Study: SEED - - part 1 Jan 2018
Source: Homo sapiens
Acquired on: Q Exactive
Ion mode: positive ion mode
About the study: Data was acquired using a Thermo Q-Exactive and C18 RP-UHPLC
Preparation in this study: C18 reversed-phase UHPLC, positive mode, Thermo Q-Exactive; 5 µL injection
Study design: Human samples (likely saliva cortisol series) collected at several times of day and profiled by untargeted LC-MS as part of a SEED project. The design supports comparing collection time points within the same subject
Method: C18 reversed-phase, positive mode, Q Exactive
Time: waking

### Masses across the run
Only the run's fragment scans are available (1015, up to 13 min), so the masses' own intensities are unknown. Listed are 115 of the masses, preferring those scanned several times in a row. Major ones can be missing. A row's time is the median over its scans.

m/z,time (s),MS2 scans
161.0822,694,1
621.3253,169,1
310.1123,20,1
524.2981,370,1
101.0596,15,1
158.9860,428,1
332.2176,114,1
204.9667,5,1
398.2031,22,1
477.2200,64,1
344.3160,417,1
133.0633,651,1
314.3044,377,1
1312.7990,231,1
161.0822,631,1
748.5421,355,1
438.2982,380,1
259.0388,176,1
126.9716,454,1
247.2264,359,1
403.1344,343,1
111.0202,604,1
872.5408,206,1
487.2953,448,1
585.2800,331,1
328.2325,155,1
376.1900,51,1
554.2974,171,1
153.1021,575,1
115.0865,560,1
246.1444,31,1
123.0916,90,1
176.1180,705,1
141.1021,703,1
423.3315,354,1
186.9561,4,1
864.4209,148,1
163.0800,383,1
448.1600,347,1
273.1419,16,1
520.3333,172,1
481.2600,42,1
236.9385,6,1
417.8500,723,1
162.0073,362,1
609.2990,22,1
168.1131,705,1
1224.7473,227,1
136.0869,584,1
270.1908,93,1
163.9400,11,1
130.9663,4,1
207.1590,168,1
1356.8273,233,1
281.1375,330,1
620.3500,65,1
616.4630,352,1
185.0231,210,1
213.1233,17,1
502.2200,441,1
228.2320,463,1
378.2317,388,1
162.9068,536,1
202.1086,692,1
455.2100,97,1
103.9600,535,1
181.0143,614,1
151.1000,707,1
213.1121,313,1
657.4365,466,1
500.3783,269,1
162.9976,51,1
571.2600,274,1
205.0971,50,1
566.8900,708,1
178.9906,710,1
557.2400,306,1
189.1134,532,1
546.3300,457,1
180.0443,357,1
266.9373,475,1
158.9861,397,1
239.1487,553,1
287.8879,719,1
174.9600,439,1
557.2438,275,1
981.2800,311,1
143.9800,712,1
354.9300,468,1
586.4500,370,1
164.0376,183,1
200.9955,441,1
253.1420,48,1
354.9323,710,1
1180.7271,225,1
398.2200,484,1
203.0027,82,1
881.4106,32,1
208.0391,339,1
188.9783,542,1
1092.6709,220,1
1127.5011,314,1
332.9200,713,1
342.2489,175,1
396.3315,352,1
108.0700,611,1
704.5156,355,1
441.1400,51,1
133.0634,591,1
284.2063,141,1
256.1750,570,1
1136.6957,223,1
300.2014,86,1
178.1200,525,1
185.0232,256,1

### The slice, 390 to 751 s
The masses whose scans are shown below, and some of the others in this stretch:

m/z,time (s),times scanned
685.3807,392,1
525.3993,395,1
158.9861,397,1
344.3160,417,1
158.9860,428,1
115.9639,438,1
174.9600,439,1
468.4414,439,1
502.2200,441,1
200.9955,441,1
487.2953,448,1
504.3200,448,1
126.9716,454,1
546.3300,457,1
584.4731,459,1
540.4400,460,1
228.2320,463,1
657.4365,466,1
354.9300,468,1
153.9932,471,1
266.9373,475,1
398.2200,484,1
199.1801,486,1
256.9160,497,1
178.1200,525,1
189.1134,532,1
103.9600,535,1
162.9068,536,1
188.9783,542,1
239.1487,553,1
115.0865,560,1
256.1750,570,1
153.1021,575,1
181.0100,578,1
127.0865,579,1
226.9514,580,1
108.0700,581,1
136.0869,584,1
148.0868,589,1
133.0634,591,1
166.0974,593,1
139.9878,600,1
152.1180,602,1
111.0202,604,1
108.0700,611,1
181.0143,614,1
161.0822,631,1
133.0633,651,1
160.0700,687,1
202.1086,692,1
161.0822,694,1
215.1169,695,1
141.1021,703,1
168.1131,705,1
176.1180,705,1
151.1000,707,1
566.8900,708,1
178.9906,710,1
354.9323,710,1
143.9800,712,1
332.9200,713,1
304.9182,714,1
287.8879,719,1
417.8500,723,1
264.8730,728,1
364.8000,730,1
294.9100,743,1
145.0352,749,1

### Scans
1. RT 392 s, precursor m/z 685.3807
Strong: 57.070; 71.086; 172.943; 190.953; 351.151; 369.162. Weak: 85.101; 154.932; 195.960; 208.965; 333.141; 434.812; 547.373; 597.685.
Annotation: Ion formula C30H62NaO13S+; adduct and structure open. Another ion of the same compound would help confirm this. Some main peaks are unassigned, so the spectrum may be mixed.

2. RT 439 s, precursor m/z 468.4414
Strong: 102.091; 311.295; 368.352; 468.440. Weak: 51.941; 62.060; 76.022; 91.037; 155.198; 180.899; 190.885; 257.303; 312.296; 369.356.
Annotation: Tentatively CCCCCCCCCCCCCCCCCC(=O)OCCN1C(C)(C)CC(O)CC1(C)C or a related isomer (C29H57NO3, [M+H]+).
Peak formulas, by exact mass:
m/z 62.060 C2H8NO+
m/z 102.091 C5H12NO+
m/z 311.295 C20H39O2+ (C9H19NO lost)
m/z 368.352 C23H46NO2+ (C6H12O lost)
m/z 468.440 precursor

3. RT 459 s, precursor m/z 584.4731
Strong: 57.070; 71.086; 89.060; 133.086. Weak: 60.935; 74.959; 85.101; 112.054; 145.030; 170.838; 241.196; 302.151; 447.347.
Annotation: Tentatively CCCCCCCCCCCCCCOCCOCCOCCOCCOCCOCCOCCOCCO or a related isomer (C30H62O9, [M+NH4]+).
Peak formulas, by exact mass:
m/z 57.070 C4H9+
m/z 71.086 C5H11+
m/z 85.101 C6H13+
m/z 89.060 C4H9O2+
m/z 133.086 C6H13O3+

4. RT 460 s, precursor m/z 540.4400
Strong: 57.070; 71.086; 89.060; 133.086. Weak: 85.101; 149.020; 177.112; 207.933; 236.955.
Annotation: Low-mass fragments fit 133.086 C6H13O3+, 89.060 C4H9O2+, 85.101 C6H13+, 71.086 C5H11+, 57.070 C4H9+. No formula scored well. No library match.

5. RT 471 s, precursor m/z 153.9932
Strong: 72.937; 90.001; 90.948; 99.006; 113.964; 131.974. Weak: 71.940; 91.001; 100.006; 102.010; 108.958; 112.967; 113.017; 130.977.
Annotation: Likely inorganic or metal-containing ion.

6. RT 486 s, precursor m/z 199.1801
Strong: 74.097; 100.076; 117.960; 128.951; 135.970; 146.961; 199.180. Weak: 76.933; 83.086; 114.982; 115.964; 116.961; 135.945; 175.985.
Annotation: Ion C11H23N2O+, likely [M+H]+ of C11H22N2O; structure open. Some main peaks are unassigned, so the spectrum may be mixed.

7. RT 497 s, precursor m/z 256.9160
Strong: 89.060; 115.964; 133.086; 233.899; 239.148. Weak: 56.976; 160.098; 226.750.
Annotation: No formula scored well. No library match.

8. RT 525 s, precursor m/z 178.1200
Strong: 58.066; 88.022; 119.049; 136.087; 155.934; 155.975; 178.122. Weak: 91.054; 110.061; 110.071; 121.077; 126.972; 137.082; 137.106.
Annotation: Ion C11H16NO+, likely [M+H]+ of C11H15NO; structure open.
Peak formulas, by exact mass:
m/z 58.066 C3H8N+ (C8H8O lost)
m/z 91.054 C7H7+ (C4H9NO lost)
m/z 110.061 C6H8NO+ (C5H8 lost)
m/z 119.049 C8H7O+ (C3H9N lost)
m/z 136.087 C9H12O+•
m/z 178.122 precursor

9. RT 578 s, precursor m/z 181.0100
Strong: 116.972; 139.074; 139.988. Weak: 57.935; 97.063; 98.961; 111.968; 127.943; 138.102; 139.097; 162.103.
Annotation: Likely inorganic or metal-containing ion. A better scan would help confirm this.

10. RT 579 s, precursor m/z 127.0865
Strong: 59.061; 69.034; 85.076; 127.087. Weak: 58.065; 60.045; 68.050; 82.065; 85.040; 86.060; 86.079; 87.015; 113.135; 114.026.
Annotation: Ion C6H11N2O+, likely [M+H]+ of C6H10N2O; structure open.
Peak formulas, by exact mass:
m/z 58.065 C3H8N+ (C3H3NO lost)
m/z 59.061 C2H7N2+ (C4H4O lost)
m/z 60.045 C2H6NO+ (C4H5N lost)
m/z 68.050 C4H6N+ (C2H5NO lost)
m/z 69.034 C4H5O+ (C2H6N2 lost)
m/z 82.065 C5H8N+ (CH3NO lost)
m/z 85.040 C3H5N2O+ (C3H6 lost)
m/z 85.076 C4H9N2+ (C2H2O lost)
m/z 86.060 C4H8NO+ (C2H3N lost)
m/z 127.087 precursor
Ranked candidates for C6H10N2O [M+H]+:
2,4-dimethyl-4,5-dihydro-1H-pyrimidin-6-one, CC1=NC(C)CC(=O)N1 (20%)
2,5-dimethyl-4,5-dihydro-1H-pyrimidin-6-one, CC1=NCC(C)C(=O)N1 (7%)
not listed (73%)

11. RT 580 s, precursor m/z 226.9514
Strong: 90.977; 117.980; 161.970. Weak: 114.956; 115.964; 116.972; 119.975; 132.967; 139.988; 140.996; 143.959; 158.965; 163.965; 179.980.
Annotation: Likely salt cluster ion.

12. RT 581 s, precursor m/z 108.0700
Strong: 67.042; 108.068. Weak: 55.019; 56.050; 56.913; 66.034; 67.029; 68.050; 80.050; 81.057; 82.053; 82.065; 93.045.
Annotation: Low-mass fragments fit 93.045 C5H5N2+, 80.050 C5H6N+, 68.050 C4H6N+, 67.029 C3H3N2+, 66.034 C4H4N+. No formula scored well. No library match.

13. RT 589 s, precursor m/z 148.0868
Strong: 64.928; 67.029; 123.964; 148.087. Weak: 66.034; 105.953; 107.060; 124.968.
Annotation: Best ion formula, uncertain: C8H10N3+. Some main peaks are unassigned, so the spectrum may be mixed.

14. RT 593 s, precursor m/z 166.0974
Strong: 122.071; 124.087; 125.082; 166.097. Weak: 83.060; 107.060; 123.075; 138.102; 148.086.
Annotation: Ion C8H12N3O+, likely [M+H]+ of C8H11N3O; structure open.
Peak formulas, by exact mass:
m/z 83.060 C4H7N2+ (C4H5NO lost)
m/z 107.060 C6H7N2+ (C2H5NO lost)
m/z 122.071 C6H8N3+ (C2H4O lost)
m/z 124.087 C6H10N3+ (C2H2O lost)
m/z 148.086 C8H10N3+ (H2O lost)
m/z 166.097 precursor
Ranked candidates for C8H11N3O [M+H]+:
N-[(2-methylpyrimidin-4-yl)methyl]acetamide, CC(=O)NCc1ccnc(C)n1 (5%)
CC(=O)Cc1cnc(C)nc1N (in silico) (5%)
Cc1ncc(CCC=O)c(N)n1 (in silico) (3%)
not listed (87%)

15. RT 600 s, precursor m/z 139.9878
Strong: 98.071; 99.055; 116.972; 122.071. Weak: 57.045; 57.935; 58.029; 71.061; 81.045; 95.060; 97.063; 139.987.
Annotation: Likely inorganic or metal-containing ion. A better scan would help confirm this.

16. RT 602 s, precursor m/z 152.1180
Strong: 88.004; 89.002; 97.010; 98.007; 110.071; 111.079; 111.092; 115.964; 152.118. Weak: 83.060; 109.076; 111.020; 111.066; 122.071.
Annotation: Best ion formula, uncertain: C8H14N3+.

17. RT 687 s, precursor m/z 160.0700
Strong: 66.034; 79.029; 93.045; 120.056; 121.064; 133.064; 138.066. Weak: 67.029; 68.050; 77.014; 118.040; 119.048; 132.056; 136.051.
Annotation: Low-mass fragments fit 93.045 C5H5N2+. No formula scored well. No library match.

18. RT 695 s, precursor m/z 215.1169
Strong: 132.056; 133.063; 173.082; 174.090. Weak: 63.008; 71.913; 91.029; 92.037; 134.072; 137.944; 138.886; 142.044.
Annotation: Low-mass fragments fit 173.082 C9H9N4+, 91.029 C5H3N2+. No formula scored well. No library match.

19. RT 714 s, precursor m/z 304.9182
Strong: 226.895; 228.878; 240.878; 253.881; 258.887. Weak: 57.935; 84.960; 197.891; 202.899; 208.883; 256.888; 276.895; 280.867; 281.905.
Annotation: Likely inorganic or metal-containing ion.

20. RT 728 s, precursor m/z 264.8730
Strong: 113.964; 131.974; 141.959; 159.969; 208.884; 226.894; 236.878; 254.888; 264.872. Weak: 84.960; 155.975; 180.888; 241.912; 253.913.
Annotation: Likely inorganic or metal-containing ion.

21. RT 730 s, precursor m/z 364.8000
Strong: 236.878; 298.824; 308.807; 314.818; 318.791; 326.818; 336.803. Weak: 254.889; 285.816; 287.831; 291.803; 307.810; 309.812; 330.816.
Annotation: Likely inorganic or metal-containing ion.

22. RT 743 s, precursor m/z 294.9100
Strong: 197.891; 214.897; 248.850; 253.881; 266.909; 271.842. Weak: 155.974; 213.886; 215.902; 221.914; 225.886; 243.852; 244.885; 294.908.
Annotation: Likely inorganic or metal-containing ion.

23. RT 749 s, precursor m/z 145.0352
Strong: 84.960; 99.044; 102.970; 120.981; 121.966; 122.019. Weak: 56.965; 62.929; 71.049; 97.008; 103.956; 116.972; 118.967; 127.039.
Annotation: Low-mass fragments fit 99.044 C5H7O2+. No formula scored well. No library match.

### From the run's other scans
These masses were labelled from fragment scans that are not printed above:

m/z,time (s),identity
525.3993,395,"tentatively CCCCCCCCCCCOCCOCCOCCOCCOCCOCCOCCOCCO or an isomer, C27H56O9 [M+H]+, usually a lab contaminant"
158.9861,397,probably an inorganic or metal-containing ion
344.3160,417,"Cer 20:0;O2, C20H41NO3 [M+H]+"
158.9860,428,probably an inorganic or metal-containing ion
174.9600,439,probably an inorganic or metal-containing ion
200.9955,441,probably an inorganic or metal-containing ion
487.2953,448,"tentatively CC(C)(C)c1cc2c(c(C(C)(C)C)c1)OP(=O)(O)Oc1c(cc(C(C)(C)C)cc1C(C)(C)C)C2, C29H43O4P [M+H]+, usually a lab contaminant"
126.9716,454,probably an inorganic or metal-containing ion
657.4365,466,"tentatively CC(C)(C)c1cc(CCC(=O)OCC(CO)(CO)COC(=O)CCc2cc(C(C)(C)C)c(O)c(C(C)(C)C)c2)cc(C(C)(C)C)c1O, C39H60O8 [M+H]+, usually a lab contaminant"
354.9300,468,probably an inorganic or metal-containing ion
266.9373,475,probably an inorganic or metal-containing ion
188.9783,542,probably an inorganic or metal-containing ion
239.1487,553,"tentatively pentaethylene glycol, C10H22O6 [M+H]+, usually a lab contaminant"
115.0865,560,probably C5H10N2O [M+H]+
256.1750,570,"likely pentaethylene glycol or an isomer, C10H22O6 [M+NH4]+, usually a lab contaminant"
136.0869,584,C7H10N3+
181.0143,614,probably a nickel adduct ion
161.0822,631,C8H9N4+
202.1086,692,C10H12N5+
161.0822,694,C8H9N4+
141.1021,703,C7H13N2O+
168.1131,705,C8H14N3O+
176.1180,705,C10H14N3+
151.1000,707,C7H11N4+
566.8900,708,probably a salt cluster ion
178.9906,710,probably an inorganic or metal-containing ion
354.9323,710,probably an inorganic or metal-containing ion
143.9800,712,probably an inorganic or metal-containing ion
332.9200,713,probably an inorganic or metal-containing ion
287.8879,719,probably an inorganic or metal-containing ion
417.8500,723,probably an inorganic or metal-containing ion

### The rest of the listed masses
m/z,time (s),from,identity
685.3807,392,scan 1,probably C30H62NaO13S+ (the spectrum may be mixed)
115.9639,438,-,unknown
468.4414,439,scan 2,"tentatively CCCCCCCCCCCCCCCCCC(=O)OCCN1C(C)(C)CC(O)CC1(C)C or an isomer, C29H57NO3 [M+H]+, usually a lab contaminant"
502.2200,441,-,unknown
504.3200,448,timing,"probably [M+NH4]+ of the molecule that gives 487.2953 (C29H43O4P), usually a lab contaminant"
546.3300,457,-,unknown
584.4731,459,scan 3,"tentatively CCCCCCCCCCCCCCOCCOCCOCCOCCOCCOCCOCCOCCO or an isomer, C30H62O9 [M+NH4]+, usually a lab contaminant"
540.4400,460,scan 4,unknown
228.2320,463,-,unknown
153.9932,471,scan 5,probably an inorganic or metal-containing ion
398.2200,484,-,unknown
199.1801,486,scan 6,probably C11H22N2O [M+H]+ (the spectrum may be mixed)
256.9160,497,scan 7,unknown
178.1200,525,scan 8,probably C11H15NO [M+H]+
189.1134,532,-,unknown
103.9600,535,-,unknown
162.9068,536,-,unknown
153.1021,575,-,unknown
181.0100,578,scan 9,probably an inorganic or metal-containing ion
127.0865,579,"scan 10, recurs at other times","probably C6H10N2O [M+H]+ (perhaps background, or a peak's tail)"
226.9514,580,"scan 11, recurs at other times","probably a salt cluster ion (perhaps background, or a peak's tail)"
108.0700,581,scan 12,unknown
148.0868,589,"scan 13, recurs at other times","tentatively C8H10N3+ (the spectrum may be mixed) (perhaps background, or a peak's tail)"
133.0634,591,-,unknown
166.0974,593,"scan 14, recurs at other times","probably C8H11N3O [M+H]+ (perhaps background, or a peak's tail)"
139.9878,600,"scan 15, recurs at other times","probably an inorganic or metal-containing ion (perhaps background, or a peak's tail)"
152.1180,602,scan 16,tentatively C8H14N3+
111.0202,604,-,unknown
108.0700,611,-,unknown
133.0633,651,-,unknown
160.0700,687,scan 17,unknown
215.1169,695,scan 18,unknown
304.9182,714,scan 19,probably an inorganic or metal-containing ion
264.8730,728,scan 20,probably an inorganic or metal-containing ion
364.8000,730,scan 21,probably an inorganic or metal-containing ion
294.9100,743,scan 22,probably an inorganic or metal-containing ion
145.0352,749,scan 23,unknown

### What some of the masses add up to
- At 448 s, 2 masses probably come from one molecule, tentatively CC(C)(C)c1cc2c(c(C(C)(C)C)c1)OP(=O)(O)Oc1c(cc(C(C)(C)C)cc1C(C)(C)C)C2 (C29H43O4P), usually a lab contaminant: 487.2953 [M+H]+ and 504.3200 [M+NH4]+.